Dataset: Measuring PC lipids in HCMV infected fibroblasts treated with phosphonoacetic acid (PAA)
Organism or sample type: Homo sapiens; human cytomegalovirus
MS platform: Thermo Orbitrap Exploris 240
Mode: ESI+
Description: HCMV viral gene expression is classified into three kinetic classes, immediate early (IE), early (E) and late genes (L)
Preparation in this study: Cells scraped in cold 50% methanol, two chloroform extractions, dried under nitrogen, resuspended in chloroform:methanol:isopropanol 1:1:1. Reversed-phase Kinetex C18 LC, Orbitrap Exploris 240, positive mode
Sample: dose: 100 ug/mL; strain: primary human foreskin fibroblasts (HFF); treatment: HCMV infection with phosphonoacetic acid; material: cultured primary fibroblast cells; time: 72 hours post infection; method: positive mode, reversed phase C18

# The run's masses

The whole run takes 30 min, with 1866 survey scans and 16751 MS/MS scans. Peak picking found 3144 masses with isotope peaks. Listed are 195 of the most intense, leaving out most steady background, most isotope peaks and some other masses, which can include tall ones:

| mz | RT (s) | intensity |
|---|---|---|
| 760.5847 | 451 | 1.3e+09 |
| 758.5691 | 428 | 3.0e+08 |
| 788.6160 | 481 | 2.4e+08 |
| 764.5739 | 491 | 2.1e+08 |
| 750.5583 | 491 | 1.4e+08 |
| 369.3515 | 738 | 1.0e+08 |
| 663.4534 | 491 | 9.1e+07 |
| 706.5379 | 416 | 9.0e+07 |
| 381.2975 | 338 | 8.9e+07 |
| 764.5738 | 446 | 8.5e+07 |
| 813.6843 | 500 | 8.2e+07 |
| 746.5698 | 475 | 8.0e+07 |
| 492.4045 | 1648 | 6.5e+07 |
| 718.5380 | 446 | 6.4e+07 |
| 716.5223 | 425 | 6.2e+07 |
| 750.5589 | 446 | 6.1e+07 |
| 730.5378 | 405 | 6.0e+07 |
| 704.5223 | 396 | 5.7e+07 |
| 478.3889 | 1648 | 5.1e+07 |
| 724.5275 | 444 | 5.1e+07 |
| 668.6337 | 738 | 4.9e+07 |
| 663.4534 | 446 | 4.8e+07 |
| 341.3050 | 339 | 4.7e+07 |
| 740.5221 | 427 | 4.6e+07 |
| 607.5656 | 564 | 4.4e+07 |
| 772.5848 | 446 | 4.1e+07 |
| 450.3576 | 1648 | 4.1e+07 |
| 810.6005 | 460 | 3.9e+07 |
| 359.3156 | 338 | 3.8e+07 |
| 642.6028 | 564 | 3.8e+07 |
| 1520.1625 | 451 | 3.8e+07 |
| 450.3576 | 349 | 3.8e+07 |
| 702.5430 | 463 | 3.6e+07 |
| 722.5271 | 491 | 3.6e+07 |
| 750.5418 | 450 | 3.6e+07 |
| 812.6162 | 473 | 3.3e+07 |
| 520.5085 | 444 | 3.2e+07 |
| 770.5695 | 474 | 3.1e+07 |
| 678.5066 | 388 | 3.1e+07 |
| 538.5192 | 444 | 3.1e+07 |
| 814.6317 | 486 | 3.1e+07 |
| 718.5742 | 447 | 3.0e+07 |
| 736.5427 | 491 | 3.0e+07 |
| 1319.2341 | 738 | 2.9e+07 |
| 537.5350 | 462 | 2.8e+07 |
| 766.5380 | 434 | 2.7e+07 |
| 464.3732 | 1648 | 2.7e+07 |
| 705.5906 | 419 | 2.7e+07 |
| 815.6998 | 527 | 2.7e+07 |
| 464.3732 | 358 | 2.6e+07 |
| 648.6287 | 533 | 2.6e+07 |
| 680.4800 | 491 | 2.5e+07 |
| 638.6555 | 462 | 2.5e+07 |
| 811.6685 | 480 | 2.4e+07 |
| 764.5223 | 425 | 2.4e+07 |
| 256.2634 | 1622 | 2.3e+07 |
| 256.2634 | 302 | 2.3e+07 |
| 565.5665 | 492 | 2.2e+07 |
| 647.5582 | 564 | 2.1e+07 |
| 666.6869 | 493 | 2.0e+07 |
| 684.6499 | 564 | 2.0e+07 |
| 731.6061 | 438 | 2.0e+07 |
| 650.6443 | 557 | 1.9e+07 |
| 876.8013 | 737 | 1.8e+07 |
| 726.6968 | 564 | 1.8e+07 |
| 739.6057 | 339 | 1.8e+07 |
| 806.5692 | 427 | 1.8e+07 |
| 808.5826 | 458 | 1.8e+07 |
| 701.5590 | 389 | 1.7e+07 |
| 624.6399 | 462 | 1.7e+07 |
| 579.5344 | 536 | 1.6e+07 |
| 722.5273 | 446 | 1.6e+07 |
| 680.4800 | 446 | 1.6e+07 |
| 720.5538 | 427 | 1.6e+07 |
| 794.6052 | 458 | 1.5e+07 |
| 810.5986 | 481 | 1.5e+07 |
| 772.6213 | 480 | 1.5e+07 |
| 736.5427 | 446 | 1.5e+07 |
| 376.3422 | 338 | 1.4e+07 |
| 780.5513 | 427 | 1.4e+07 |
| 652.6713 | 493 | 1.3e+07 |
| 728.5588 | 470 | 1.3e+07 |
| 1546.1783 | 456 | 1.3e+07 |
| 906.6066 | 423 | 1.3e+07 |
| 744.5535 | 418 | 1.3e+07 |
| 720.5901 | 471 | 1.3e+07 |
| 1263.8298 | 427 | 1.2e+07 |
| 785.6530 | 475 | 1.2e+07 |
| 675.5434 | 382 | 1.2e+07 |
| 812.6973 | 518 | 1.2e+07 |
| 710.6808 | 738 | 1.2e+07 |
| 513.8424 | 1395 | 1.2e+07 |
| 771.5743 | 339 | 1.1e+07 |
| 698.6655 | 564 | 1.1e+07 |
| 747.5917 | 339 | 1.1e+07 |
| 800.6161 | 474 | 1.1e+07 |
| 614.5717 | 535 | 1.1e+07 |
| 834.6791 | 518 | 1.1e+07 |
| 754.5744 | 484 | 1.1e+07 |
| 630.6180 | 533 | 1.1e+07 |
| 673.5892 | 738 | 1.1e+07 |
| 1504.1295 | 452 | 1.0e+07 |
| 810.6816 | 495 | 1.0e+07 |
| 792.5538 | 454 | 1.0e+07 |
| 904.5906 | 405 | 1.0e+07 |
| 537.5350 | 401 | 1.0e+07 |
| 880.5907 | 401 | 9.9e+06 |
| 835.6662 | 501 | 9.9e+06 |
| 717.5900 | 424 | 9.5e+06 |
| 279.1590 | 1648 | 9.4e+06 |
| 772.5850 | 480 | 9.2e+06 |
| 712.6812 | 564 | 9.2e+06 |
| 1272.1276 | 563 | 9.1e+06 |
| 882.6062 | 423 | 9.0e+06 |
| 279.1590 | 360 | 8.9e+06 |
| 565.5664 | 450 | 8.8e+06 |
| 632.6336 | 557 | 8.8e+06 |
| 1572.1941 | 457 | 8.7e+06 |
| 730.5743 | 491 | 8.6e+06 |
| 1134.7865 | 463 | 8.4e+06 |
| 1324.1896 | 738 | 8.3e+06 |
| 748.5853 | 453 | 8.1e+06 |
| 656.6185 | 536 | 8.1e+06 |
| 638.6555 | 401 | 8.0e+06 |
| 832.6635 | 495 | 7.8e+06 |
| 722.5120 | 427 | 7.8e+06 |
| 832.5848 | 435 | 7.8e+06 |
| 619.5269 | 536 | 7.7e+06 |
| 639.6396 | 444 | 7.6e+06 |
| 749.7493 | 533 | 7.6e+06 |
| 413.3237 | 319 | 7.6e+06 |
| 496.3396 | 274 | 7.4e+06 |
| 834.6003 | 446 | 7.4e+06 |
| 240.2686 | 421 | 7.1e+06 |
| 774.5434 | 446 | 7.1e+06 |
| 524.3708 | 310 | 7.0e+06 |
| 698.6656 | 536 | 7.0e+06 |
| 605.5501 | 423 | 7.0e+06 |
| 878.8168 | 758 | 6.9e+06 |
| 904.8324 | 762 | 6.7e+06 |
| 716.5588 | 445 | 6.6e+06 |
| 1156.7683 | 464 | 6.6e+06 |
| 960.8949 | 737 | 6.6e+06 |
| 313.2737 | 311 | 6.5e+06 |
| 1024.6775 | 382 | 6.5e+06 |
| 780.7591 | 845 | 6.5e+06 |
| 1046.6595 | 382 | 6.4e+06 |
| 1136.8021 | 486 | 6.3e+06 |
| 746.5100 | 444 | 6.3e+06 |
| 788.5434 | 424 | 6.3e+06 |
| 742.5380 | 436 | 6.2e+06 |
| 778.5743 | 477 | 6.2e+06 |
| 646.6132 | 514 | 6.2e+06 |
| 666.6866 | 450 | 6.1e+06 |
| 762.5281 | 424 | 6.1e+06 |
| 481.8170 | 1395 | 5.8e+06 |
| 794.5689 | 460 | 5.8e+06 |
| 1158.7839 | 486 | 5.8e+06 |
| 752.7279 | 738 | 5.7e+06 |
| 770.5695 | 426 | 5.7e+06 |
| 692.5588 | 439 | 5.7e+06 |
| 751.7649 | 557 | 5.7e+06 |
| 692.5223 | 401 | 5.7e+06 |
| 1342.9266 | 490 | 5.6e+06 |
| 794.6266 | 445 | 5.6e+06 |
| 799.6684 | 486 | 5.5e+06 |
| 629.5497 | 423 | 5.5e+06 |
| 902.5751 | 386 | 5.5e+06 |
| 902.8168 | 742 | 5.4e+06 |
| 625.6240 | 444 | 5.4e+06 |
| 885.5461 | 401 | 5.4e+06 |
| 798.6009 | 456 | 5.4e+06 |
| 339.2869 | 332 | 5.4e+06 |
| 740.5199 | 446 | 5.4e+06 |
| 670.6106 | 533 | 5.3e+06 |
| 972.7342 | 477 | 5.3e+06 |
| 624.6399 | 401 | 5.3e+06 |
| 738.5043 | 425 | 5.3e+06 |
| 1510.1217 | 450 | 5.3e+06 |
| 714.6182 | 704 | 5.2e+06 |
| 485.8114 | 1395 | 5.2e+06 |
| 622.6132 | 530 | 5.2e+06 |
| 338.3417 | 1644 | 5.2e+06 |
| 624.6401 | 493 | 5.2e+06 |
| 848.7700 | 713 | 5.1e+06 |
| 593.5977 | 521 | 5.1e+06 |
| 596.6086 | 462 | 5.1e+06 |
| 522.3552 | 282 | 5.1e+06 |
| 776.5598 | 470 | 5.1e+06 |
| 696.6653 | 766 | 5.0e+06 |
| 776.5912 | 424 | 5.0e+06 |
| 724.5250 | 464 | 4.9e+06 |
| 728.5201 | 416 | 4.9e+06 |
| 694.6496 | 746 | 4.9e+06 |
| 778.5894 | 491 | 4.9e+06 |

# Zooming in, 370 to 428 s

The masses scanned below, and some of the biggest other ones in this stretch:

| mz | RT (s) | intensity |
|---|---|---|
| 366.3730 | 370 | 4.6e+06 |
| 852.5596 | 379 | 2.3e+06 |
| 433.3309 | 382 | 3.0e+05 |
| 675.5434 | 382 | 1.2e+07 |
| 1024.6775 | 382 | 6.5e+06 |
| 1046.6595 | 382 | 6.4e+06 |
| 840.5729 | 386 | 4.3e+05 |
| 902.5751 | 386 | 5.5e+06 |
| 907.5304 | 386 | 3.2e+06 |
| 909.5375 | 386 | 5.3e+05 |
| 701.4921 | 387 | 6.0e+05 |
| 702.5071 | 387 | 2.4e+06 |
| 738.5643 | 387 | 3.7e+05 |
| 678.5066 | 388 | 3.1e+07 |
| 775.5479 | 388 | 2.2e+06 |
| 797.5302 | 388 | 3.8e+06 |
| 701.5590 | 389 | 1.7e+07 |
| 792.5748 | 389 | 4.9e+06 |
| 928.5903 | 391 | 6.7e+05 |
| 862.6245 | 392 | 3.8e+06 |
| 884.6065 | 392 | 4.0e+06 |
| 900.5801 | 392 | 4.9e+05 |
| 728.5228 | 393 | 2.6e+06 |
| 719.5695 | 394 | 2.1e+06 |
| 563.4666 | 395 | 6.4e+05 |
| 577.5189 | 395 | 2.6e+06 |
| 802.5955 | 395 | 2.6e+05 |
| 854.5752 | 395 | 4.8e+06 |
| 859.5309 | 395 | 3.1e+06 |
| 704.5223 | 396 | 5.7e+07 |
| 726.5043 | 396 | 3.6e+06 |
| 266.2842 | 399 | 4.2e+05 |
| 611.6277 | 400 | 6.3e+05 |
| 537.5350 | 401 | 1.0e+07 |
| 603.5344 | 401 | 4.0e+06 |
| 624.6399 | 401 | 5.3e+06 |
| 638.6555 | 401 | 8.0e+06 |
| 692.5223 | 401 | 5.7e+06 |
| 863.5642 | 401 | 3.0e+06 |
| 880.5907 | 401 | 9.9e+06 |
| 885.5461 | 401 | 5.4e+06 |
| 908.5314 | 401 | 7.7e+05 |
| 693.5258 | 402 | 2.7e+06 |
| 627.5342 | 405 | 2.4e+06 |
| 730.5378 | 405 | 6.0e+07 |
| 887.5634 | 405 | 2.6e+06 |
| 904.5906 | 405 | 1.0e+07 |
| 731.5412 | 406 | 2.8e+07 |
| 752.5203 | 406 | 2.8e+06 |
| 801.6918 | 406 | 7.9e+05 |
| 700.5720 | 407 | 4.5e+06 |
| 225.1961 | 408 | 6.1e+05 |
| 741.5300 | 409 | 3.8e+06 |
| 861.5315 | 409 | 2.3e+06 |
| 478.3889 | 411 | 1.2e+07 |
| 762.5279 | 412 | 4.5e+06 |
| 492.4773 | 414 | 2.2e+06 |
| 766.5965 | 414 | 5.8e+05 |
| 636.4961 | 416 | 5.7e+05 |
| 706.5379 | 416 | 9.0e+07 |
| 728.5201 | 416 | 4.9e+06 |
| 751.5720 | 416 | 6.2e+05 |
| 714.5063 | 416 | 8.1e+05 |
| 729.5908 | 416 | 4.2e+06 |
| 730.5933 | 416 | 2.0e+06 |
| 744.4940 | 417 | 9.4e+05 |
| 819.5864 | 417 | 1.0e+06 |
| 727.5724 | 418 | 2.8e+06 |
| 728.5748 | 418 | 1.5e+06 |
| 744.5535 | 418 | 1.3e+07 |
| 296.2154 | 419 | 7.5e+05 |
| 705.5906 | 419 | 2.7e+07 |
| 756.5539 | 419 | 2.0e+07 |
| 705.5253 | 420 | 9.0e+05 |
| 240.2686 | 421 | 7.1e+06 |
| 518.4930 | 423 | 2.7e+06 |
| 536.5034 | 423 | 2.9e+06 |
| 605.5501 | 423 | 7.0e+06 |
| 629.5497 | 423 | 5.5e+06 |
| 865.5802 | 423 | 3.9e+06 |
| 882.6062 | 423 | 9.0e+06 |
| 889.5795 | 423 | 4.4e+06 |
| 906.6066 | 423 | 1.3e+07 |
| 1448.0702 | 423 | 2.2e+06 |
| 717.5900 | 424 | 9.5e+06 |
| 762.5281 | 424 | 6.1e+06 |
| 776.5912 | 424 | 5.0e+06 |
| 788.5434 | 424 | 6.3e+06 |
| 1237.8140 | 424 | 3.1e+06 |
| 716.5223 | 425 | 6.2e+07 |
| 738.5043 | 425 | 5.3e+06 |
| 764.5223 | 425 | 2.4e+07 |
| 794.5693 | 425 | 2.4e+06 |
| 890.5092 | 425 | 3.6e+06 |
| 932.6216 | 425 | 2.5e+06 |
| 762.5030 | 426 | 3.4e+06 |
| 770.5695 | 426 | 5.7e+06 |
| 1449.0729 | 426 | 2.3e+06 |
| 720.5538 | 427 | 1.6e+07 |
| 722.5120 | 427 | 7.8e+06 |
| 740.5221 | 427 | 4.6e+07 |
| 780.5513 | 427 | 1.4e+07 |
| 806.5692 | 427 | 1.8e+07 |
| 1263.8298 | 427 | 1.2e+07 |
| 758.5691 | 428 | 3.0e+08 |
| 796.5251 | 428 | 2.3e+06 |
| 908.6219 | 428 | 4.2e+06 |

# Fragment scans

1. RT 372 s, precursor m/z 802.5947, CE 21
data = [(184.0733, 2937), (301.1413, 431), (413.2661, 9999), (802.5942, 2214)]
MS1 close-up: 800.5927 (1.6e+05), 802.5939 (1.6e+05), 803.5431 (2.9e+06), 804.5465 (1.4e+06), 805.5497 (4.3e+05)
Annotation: Tentatively the lipid PC 36:2;O (C44H84NO9P, [M+H]+).
Assigned peaks:
  184.0733 C5H15NO4P+
  301.1413 C11H26O7P+
  413.2661 C19H42O7P+
  802.5942 C44H85NO9P+ precursor

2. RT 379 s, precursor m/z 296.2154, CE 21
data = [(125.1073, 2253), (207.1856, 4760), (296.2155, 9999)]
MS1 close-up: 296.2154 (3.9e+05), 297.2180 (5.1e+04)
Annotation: Candidate ion formulas, none certain: C16H30N3S+, score 0.80. Top candidate: [M+H]+ of C16H29N3S. Under C16H30N3S+: fragment formulas: 207.1856 C13H23N2+, 125.1073 C7H13N2+.

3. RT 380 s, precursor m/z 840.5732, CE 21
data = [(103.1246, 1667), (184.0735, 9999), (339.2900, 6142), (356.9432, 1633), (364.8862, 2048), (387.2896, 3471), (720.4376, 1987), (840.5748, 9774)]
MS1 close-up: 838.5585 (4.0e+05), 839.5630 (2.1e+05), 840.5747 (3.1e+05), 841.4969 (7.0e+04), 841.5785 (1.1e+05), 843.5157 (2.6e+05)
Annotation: [M+H]+ of PS 40:4, C46H82NO10P.
Assigned peaks:
  184.0735 C5H15NO4P+
  339.2900 C21H39O3+
  387.2896 C25H39O3+
  840.5748 C46H83NO10P+ precursor

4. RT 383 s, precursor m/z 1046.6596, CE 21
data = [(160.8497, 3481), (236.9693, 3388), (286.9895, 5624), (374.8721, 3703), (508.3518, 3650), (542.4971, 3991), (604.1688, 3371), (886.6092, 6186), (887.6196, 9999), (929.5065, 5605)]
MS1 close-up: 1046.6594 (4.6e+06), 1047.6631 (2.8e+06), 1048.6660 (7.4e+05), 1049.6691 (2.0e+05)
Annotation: The ion is C52H97NNaO18+. Another ion of the same compound would help confirm this. Much of the strong signal is not assigned to this ion.

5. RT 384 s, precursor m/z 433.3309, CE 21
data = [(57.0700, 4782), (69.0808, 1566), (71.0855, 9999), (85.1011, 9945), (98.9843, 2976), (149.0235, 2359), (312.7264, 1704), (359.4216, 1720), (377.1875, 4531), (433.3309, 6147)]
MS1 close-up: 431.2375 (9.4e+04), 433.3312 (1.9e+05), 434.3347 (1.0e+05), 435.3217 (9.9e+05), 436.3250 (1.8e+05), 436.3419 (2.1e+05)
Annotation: Best ion formula, uncertain: C27H45O4+. Another ion of the same compound would help confirm this.
Assigned peaks:
  57.0700 C4H9+
  71.0855 C5H11+
  85.1011 C6H13+
  149.0235 C8H5O3+
  433.3309 C27H45O4+ precursor

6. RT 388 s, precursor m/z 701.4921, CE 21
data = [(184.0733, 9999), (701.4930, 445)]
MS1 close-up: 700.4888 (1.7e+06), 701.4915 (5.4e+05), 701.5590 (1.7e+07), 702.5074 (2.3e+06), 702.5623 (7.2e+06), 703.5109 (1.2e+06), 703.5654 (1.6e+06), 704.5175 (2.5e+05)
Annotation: The ion is C36H72NNaO8P+. Class: Glycerophospholipids. What was isolated is the M+1 isotope of that ion. The spectrum may be mixed.

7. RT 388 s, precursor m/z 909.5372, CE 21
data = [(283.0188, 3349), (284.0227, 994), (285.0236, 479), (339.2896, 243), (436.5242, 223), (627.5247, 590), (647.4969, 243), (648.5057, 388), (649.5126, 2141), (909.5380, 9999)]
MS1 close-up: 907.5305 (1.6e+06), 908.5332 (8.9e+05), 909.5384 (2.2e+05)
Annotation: Probably PI 38:5, C47H81O13P, as [M+Na]+. What was isolated is the M+2 isotope of that ion.

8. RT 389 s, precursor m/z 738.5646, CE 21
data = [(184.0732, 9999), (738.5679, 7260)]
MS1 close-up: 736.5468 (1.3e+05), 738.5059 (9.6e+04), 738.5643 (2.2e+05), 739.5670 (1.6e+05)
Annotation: Candidate ion formulas, none certain: C39H81NO9P+, score 0.67. Top candidate: [M+H]+ of C39H80NO9P.

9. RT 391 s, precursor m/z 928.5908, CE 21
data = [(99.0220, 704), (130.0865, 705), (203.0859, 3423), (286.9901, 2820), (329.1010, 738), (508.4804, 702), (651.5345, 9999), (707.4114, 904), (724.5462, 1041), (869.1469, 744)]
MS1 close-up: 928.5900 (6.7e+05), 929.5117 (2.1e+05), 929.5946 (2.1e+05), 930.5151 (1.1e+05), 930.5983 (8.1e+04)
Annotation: Best ion formula, uncertain: C49H87NO13P+.
Assigned peaks:
  203.0859 C16H11+
  329.1010 C18H17O6+
  651.5345 C43H71O4+
  707.4114 C35H64O12P+
  724.5462 C42H76O9+•

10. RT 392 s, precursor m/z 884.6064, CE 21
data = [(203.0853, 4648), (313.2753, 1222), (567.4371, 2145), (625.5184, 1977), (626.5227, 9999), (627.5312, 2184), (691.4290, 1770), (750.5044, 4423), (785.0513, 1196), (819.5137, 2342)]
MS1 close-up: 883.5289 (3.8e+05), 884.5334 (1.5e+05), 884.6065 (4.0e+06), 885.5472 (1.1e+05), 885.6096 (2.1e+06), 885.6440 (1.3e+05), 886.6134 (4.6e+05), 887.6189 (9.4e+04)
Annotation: Tentatively the lipid Hex2Cer 34:1;O2 (C46H87NO13, [M+Na]+). Another ion of the same compound would help confirm this.
Assigned peaks:
  203.0853 C16H11+
  625.5184 C39H70NaO4+
  626.5227 C39H71NaO4+•
  627.5312 C39H72NaO4+

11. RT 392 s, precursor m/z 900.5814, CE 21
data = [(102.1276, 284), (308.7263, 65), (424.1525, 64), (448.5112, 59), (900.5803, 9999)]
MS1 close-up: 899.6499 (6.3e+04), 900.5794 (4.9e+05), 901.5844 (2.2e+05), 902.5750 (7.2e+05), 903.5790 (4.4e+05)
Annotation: Elutes with scan 10, and together they fit one molecule, C46H87NO13, as [M+Na]+ there and [M+K]+ here. Tentatively the lipid Hex2Cer 34:1;O2 (C46H87NO13, [M+K]+). Another ion of the same compound would help confirm this.
Assigned peaks:
  102.1276 C6H16N+
  424.1525 C22H27KNO5+
  900.5803 C46H87KNO13+ precursor

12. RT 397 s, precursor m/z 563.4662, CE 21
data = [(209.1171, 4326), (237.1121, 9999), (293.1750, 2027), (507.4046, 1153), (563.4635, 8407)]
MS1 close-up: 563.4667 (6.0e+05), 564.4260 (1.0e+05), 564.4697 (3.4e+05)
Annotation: Best ion formula, uncertain: C35H63O5+.
Assigned peaks:
  209.1171 C12H17O3+
  237.1121 C13H17O4+
  293.1750 C17H25O4+
  507.4046 C31H55O5+ (loss of C4H8)
  563.4635 C35H63O5+ precursor

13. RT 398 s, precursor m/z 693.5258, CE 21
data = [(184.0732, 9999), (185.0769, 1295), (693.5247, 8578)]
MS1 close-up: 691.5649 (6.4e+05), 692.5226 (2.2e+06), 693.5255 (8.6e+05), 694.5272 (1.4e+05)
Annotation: [M+H]+ of PC 29:0, C37H74NO8P. What was isolated is the M+1 isotope of that ion.

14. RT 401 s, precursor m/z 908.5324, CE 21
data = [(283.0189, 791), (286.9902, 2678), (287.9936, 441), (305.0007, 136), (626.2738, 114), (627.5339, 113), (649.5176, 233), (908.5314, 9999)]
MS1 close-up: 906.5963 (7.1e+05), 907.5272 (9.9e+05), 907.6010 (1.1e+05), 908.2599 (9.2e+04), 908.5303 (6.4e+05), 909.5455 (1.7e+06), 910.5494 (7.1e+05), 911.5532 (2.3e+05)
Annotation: The ion is C47H81NaO13P+. What was isolated is the M+1 isotope of that ion.

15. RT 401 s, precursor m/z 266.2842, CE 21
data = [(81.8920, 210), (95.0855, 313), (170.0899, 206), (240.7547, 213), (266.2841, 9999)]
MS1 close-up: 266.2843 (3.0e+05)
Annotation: The ion is C18H36N+.

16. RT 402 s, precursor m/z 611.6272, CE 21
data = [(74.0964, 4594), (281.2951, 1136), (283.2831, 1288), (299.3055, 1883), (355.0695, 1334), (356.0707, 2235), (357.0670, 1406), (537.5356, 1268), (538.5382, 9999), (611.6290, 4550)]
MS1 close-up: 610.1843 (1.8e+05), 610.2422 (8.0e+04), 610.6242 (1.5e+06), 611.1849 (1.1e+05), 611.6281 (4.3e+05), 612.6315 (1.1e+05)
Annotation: Not annotated.

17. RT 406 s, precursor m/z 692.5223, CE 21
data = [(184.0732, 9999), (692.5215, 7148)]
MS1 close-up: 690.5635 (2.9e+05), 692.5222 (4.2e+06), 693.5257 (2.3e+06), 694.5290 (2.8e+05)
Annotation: Likely formula C37H74NO8P ([M+H]+, ion C37H75NO8P+). Class: Glycerophospholipids. This scan alone may not settle the call.
Assigned peaks:
  184.0732 C5H15NO4P+
  692.5215 C37H75NO8P+ precursor

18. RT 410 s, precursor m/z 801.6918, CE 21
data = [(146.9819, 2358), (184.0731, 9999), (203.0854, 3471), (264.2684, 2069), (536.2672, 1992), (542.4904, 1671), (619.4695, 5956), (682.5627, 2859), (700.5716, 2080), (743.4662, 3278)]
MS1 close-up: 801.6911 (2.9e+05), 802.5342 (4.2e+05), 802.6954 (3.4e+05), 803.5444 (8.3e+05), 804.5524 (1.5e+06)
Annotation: Unassigned.

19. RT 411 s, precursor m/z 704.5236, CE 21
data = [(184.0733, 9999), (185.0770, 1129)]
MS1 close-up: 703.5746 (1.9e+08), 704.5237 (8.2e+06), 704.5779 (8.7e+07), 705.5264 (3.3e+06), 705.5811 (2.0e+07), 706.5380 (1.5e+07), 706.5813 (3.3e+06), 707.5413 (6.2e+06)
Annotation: Best ion formula, uncertain: C38H75NO8P+. The spectrum may be mixed.
Assigned peaks:
  184.0733 C5H15NO4P+

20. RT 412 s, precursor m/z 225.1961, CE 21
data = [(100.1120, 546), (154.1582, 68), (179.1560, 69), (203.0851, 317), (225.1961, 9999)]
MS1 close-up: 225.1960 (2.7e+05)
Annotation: Likely formula C13H24N2O ([M+H]+, ion C13H25N2O+).
Structure candidates for C13H24N2O [M+H]+, most likely first:
  Dicyclohexylurea, O=C(NC1CCCCC1)NC1CCCCC1: 36%
  not listed: 64%
Assigned peaks:
  100.1120 C6H14N+
  154.1582 C10H20N+ (loss of C3H5NO)
  225.1961 C13H25N2O+ precursor

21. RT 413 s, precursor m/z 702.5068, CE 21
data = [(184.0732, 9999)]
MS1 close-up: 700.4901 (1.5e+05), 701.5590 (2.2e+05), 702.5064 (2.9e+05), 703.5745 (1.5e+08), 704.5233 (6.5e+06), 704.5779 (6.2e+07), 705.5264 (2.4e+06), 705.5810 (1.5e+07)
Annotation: Tentatively CCCCC=CCCCCCCCC(=O)OC(COC(=O)CCCCCCCC=CCCCCCCCC)COP(=O)(O)OCCNC or a related isomer (C38H72NO8P, [M+H]+). Class: Glycerophospholipids.
Assigned peaks:
  184.0732 C5H15NO4P+

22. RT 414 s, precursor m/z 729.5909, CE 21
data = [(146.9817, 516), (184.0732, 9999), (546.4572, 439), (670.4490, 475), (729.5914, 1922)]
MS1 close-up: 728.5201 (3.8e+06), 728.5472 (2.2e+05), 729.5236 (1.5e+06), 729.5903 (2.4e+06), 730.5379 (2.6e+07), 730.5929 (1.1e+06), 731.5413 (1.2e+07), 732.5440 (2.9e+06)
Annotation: [M+H]+ of SM 36:2;O2, C41H81N2O6P.
Assigned peaks:
  184.0732 C5H15NO4P+
  729.5914 C41H82N2O6P+ precursor

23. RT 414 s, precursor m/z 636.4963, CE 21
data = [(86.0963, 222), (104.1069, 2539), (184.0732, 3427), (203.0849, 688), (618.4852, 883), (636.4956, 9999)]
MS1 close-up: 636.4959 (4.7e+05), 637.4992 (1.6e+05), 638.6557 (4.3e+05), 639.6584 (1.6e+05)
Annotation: Tentatively the lipid LPC 26:0 (C34H70NO7P, [M+H]+).
Assigned peaks:
  86.0963 C5H12N+
  104.1069 C5H14NO+
  184.0732 C5H15NO4P+
  618.4852 C34H69NO6P+ (loss of H2O)
  636.4956 C34H71NO7P+ precursor

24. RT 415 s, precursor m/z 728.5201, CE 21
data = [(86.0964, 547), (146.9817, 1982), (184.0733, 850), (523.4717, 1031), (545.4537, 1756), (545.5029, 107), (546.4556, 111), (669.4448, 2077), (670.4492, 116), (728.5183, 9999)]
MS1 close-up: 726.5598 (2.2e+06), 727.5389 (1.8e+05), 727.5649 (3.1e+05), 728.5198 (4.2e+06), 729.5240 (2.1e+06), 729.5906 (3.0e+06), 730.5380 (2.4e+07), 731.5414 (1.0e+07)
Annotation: Best ion formula, uncertain: C38H76NNaO8P+.
Assigned peaks:
  86.0964 C5H12N+
  146.9817 C2H5NaO4P+
  523.4717 C33H63O4+
  545.4537 C33H62NaO4+
  669.4448 C35H67NaO8P+ (loss of C3H9N)
  728.5183 C38H76NNaO8P+ precursor

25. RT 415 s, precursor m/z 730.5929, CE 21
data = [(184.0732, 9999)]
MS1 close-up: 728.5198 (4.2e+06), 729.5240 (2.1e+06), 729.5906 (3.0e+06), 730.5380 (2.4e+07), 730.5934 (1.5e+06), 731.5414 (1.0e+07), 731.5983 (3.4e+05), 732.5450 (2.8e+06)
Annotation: [M+H]+ of SM 36:2;O2, C41H81N2O6P. What was isolated is the M+1 isotope of that ion. The spectrum may be mixed.

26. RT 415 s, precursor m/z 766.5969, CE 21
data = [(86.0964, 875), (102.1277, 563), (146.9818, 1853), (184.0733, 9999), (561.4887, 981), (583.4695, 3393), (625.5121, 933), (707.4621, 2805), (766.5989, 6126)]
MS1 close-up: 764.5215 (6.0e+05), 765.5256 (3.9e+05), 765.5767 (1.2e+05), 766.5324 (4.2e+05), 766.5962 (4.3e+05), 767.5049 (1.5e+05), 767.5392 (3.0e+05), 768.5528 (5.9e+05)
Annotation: Unknown.

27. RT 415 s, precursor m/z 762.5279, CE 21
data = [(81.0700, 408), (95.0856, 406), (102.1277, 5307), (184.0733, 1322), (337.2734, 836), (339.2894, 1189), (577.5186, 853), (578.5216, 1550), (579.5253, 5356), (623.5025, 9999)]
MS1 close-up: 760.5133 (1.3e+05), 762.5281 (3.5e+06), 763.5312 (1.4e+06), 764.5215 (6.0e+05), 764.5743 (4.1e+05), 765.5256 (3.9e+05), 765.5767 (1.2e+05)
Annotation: Likely formula C40H76NO10P ([M+H]+, ion C40H77NO10P+). Class: Glycerophospholipids.
Assigned peaks:
  81.0700 C6H9+
  95.0856 C7H11+
  102.1277 C6H16N+
  184.0733 C5H15NO4P+
  337.2734 C21H37O3+
  339.2894 C21H39O3+
  577.5186 C37H69O4+
  623.5025 C34H72O7P+

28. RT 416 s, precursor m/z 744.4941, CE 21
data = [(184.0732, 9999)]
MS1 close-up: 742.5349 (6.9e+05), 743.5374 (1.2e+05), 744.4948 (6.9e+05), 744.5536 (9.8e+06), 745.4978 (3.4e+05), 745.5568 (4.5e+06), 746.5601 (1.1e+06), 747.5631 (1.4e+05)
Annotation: Elutes with scan 24, and together they fit one molecule, C38H76NO8P, as [M+Na]+ there and [M+K]+ here. Probably PC 30:0, C38H76NO8P, as [M+K]+. Another ion of the same compound would help confirm this. The spectrum may be mixed.

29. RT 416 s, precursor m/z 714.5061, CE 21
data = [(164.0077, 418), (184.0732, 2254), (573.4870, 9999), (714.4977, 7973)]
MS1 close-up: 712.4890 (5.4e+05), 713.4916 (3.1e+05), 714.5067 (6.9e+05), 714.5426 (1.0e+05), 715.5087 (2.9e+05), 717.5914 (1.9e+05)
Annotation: The ion is best explained as C39H73NO8P+.
Assigned peaks:
  184.0732 C5H15NO4P+
  573.4870 C37H65O4+

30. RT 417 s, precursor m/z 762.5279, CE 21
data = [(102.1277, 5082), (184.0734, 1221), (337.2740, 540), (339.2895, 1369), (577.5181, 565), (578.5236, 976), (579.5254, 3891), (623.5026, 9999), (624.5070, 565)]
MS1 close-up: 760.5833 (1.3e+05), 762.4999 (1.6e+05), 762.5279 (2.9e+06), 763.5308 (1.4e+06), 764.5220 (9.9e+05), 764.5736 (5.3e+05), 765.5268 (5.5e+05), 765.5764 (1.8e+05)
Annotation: Likely formula C40H76NO10P ([M+H]+, ion C40H77NO10P+).
Assigned peaks:
  102.1277 C6H16N+
  184.0734 C5H15NO4P+
  337.2740 C21H37O3+
  339.2895 C21H39O3+
  577.5181 C37H69O4+
  623.5026 C34H72O7P+

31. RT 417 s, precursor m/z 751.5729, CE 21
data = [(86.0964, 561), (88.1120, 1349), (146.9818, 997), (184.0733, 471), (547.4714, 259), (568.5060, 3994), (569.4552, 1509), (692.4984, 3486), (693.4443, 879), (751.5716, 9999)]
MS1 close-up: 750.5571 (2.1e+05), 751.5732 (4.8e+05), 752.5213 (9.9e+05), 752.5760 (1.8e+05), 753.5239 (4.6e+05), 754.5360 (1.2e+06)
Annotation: Comes out with scan 22, and the two masses fit one molecule, C41H81N2O6P, as [M+H]+ there and [M+Na]+ here. Probably SM 36:2;O2, C41H81N2O6P, as [M+Na]+.
Assigned peaks:
  86.0964 C5H12N+
  88.1120 C5H14N+
  146.9818 C2H5NaO4P+
  568.5060 C36H67NNaO2+
  692.4984 C38H72NNaO6P+ (loss of C3H9N)
  751.5716 C41H81N2NaO6P+ precursor

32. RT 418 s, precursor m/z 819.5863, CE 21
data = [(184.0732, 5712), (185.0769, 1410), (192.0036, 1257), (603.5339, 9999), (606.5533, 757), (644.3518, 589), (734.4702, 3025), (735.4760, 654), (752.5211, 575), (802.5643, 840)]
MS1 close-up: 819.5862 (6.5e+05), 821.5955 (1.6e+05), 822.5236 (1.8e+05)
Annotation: Unassigned.

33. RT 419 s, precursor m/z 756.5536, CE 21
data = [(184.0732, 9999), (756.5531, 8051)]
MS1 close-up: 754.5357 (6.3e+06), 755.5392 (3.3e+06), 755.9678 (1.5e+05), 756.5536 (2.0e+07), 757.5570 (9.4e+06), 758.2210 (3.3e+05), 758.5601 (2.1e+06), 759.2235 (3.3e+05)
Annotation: Likely formula C42H78NO8P ([M+H]+, ion C42H79NO8P+). Class: Glycerophospholipids.
Assigned peaks:
  184.0732 C5H15NO4P+
  756.5531 C42H79NO8P+ precursor

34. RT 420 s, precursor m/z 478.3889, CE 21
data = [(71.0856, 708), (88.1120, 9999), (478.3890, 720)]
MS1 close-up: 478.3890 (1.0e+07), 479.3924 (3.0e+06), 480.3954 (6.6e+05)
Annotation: Best ion formula, uncertain: C29H52NO4+.
Assigned peaks:
  71.0856 C5H11+
  88.1120 C5H14N+
  478.3890 C29H52NO4+ precursor

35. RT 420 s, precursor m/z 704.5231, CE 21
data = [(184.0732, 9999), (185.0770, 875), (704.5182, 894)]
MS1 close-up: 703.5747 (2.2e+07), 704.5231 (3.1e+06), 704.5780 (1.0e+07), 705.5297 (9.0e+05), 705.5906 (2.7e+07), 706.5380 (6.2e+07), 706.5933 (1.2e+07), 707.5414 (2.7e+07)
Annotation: [M+H]+ of PC 30:1, C38H74NO8P.
Assigned peaks:
  184.0732 C5H15NO4P+
  704.5182 C38H75NO8P+ precursor

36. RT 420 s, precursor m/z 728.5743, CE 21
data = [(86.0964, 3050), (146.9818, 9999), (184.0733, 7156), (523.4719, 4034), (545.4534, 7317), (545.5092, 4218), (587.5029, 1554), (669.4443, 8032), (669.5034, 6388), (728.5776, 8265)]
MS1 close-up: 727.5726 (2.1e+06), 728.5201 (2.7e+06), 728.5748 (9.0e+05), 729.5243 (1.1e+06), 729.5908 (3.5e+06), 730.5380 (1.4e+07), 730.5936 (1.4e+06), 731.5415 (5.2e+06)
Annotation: Best ion formula, uncertain: C39H81N2NaO6P+. What was isolated is the M+1 isotope of that ion. The spectrum may be mixed.

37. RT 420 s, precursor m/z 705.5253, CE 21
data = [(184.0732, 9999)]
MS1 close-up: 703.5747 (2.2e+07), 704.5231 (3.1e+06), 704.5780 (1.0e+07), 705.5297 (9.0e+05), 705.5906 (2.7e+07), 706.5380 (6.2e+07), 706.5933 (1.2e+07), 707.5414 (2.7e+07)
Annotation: [M+H]+ of PC 30:1, C38H74NO8P. What was isolated is the M+1 isotope of that ion. The spectrum may be mixed.

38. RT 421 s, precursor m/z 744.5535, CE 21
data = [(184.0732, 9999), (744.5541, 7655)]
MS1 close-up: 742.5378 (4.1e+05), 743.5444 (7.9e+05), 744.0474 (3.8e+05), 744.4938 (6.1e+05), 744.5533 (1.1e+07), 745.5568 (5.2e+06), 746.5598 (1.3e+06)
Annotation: Likely formula C41H78NO8P ([M+H]+, ion C41H79NO8P+).
Assigned peaks:
  184.0732 C5H15NO4P+
  744.5541 C41H79NO8P+ precursor

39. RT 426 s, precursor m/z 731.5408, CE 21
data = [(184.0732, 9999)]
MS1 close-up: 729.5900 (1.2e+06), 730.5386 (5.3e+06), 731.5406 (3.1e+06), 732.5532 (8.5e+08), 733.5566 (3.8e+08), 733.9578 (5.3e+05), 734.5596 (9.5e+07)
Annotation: The ion is C40H77NO8P+. Class: Glycerophospholipids. What was isolated is the M+1 isotope of that ion.

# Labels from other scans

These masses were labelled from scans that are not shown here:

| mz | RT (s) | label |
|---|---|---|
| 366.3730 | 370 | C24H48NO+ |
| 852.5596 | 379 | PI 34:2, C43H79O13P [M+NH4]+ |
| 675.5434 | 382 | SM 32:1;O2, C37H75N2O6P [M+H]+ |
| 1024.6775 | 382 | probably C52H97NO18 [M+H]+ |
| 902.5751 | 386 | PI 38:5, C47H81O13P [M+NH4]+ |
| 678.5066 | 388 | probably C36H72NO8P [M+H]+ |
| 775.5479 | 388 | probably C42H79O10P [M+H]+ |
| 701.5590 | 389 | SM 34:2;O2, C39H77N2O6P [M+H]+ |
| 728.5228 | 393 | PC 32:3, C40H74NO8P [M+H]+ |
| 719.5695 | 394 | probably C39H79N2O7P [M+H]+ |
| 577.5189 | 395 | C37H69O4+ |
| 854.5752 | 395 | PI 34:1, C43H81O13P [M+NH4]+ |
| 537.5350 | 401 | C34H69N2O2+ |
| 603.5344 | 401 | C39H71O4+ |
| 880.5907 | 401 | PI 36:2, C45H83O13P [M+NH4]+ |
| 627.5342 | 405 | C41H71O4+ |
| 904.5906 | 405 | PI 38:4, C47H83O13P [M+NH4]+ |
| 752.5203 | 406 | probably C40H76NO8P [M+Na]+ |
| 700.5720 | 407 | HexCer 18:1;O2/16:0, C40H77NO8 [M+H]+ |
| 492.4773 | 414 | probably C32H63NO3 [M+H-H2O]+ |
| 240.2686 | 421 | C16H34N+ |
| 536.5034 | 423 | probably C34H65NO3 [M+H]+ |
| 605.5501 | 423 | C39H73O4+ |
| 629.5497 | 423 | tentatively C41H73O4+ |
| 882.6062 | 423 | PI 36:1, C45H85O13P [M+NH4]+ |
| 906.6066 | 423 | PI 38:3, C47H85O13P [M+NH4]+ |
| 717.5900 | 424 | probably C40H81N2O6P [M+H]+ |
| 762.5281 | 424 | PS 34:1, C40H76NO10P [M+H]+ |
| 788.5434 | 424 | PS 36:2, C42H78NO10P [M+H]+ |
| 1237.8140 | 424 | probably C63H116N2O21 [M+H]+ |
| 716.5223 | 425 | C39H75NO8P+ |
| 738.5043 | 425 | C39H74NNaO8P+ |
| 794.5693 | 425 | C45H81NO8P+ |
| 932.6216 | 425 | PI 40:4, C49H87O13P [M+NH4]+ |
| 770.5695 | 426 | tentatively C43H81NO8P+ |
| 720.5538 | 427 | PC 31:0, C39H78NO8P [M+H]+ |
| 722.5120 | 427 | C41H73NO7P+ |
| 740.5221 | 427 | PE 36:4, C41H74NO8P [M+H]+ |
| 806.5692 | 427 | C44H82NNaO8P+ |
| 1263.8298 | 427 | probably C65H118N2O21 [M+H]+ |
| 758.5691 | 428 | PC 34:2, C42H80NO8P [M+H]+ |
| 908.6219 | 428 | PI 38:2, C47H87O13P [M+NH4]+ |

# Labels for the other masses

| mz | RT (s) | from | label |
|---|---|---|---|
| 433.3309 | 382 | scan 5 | tentatively C27H45O4+ |
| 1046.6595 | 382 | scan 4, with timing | probably [M+Na]+ of the molecule that gives 1024.6775 (C52H97NO18) |
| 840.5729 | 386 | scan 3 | PS 40:4, C46H82NO10P [M+H]+ |
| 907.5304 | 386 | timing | probably [M+Na]+ of the molecule that gives 902.5751 (PI 38:5) |
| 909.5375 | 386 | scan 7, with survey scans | probably an isotope peak of 907.5304 |
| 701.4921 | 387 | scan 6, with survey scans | probably an isotope peak of 700.4888 |
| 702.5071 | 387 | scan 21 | tentatively CCCCC=CCCCCCCCC(=O)OC(COC(=O)CCCCCCCC=CCCCCCCCC)COP(=O)(O)OCCNC or an isomer, C38H72NO8P [M+H]+ |
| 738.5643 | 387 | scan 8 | not assigned |
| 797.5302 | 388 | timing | probably [M+Na]+ of the molecule that gives 775.5479 (C42H79O10P) |
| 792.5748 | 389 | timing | probably [M+NH4]+ of the molecule that gives 775.5479 (C42H79O10P) |
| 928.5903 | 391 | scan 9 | tentatively C49H87NO13P+ |
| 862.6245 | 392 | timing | probably [M+H]+ of the molecule that gives 884.6065 (tentatively Hex2Cer 34:1;O2) |
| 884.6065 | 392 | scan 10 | tentatively Hex2Cer 34:1;O2, C46H87NO13 [M+Na]+ |
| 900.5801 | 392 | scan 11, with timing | probably [M+K]+ of the molecule that gives 884.6065 (tentatively Hex2Cer 34:1;O2) |
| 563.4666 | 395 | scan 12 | tentatively C35H63O5+ |
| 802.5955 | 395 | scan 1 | tentatively PC 36:2;O, C44H84NO9P [M+H]+ |
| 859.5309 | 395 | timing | probably [M+Na]+ of the molecule that gives 854.5752 (PI 34:1) |
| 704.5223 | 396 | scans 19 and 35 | PC 30:1, C38H74NO8P [M+H]+ |
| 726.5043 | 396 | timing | probably [M+Na]+ of the molecule that gives 704.5223 (PC 30:1) |
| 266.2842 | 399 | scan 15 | probably C18H36N+ |
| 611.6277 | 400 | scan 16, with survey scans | probably an isotope peak of 610.6242 |
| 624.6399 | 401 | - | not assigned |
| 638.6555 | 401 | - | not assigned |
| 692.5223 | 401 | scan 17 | probably C37H74NO8P [M+H]+ |
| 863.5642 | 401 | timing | probably [M+H]+ of the molecule that gives 880.5907 (PI 36:2) |
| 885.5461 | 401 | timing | probably [M+Na]+ of the molecule that gives 880.5907 (PI 36:2) |
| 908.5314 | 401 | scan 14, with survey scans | probably an isotope peak of 907.5283 |
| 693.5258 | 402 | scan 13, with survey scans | probably an isotope peak of 692.5223 |
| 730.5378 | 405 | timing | probably [M+H]+ of the molecule that gives 752.5203 (C40H76NO8P) |
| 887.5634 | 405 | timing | probably [M+H]+ of the molecule that gives 904.5906 (PI 38:4) |
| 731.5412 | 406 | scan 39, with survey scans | probably an isotope peak of 730.5378 |
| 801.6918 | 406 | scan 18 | not assigned |
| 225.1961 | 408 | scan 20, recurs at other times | probably C13H24N2O [M+H]+ (perhaps background, or a peak's tail) |
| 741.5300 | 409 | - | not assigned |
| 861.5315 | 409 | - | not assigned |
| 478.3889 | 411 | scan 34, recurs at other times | tentatively C29H52NO4+ (perhaps background, or a peak's tail) |
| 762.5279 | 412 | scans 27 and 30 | probably C40H76NO10P [M+H]+ |
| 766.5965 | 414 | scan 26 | not assigned |
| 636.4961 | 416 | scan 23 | tentatively LPC 26:0, C34H70NO7P [M+H]+ |
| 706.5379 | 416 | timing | probably [M+H]+ of the molecule that gives 744.4940 (likely PC 30:0) |
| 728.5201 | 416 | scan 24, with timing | probably [M+Na]+ of the molecule that gives 744.4940 (likely PC 30:0) |
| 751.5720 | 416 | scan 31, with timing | probably [M+Na]+ of the molecule that gives 729.5908 (SM 36:2;O2) |
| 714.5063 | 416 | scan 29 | C39H73NO8P+ |
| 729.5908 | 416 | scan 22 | SM 36:2;O2, C41H81N2O6P [M+H]+ |
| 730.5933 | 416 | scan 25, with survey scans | probably an isotope peak of 729.5908 |
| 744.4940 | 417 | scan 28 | likely PC 30:0, C38H76NO8P [M+K]+ (the spectrum may be mixed) |
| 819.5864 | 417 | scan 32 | not assigned |
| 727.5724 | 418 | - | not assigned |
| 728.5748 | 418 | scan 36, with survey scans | probably an isotope peak of 727.5724 |
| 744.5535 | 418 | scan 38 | probably C41H78NO8P [M+H]+ |
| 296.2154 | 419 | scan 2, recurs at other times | not assigned (perhaps background, or a peak's tail) |
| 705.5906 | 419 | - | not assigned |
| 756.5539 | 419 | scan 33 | probably C42H78NO8P [M+H]+ |
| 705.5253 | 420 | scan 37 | perhaps an isotope peak of C38H75NO8P+ |
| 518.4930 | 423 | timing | probably [M+H-H2O]+ of the molecule that gives 536.5034 (C34H65NO3) |
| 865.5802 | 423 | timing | probably [M+H]+ of the molecule that gives 882.6062 (PI 36:1) |
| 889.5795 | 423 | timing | probably [M+H]+ of the molecule that gives 906.6066 (PI 38:3) |
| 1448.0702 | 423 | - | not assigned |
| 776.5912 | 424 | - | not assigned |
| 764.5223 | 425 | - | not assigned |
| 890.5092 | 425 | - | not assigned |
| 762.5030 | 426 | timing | probably [M+Na]+ of the molecule that gives 740.5221 (PE 36:4) |
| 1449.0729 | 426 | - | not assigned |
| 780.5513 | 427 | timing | probably [M+Na]+ of the molecule that gives 758.5691 (PC 34:2) |
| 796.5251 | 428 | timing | probably [M+K]+ of the molecule that gives 758.5691 (PC 34:2) |

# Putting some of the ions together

- At 382 s, 2 masses probably come from one molecule, C52H97NO18: 1024.6775 [M+H]+ and 1046.6595 [M+Na]+.
- At 386 s, 2 masses probably come from one molecule, PI 38:5 (C47H81O13P): 902.5751 [M+NH4]+ and 907.5304 [M+Na]+.
- At 388 s, 3 masses probably come from one molecule, C42H79O10P: 775.5479 [M+H]+, 797.5302 [M+Na]+ and 792.5748 [M+NH4]+.
- At 392 s, 3 masses probably come from one molecule, tentatively Hex2Cer 34:1;O2 (C46H87NO13): 884.6065 [M+Na]+, 862.6245 [M+H]+ and 900.5801 [M+K]+.
- At 395 s, 2 masses probably come from one molecule, PI 34:1 (C43H81O13P): 854.5752 [M+NH4]+ and 859.5309 [M+Na]+.
- At 396 s, 2 masses probably come from one molecule, PC 30:1 (C38H74NO8P): 704.5223 [M+H]+ and 726.5043 [M+Na]+.
- At 401 s, 3 masses probably come from one molecule, PI 36:2 (C45H83O13P): 880.5907 [M+NH4]+, 863.5642 [M+H]+ and 885.5461 [M+Na]+.
- At 405 s, 2 masses probably come from one molecule, PI 38:4 (C47H83O13P): 904.5906 [M+NH4]+ and 887.5634 [M+H]+.
- At 406 s, 2 masses probably come from one molecule, C40H76NO8P: 752.5203 [M+Na]+ and 730.5378 [M+H]+.
- At 416 s, 2 masses probably come from one molecule, SM 36:2;O2 (C41H81N2O6P): 729.5908 [M+H]+ and 751.5720 [M+Na]+.
- At 417 s, 3 masses probably come from one molecule, likely PC 30:0 (C38H76NO8P): 744.4940 [M+K]+, 706.5379 [M+H]+ and 728.5201 [M+Na]+.
- At 423 s, 2 masses probably come from one molecule, PI 38:3 (C47H85O13P): 906.6066 [M+NH4]+ and 889.5795 [M+H]+.
- At 423 s, 2 masses probably come from one molecule, PI 36:1 (C45H85O13P): 882.6062 [M+NH4]+ and 865.5802 [M+H]+.
- At 423 s, 2 masses probably come from one molecule, C34H65NO3: 536.5034 [M+H]+ and 518.4930 [M+H-H2O]+.
- At 427 s, 2 masses probably come from one molecule, PE 36:4 (C41H74NO8P): 740.5221 [M+H]+ and 762.5030 [M+Na]+.
- At 428 s, 3 masses probably come from one molecule, PC 34:2 (C42H80NO8P): 758.5691 [M+H]+, 780.5513 [M+Na]+ and 796.5251 [M+K]+.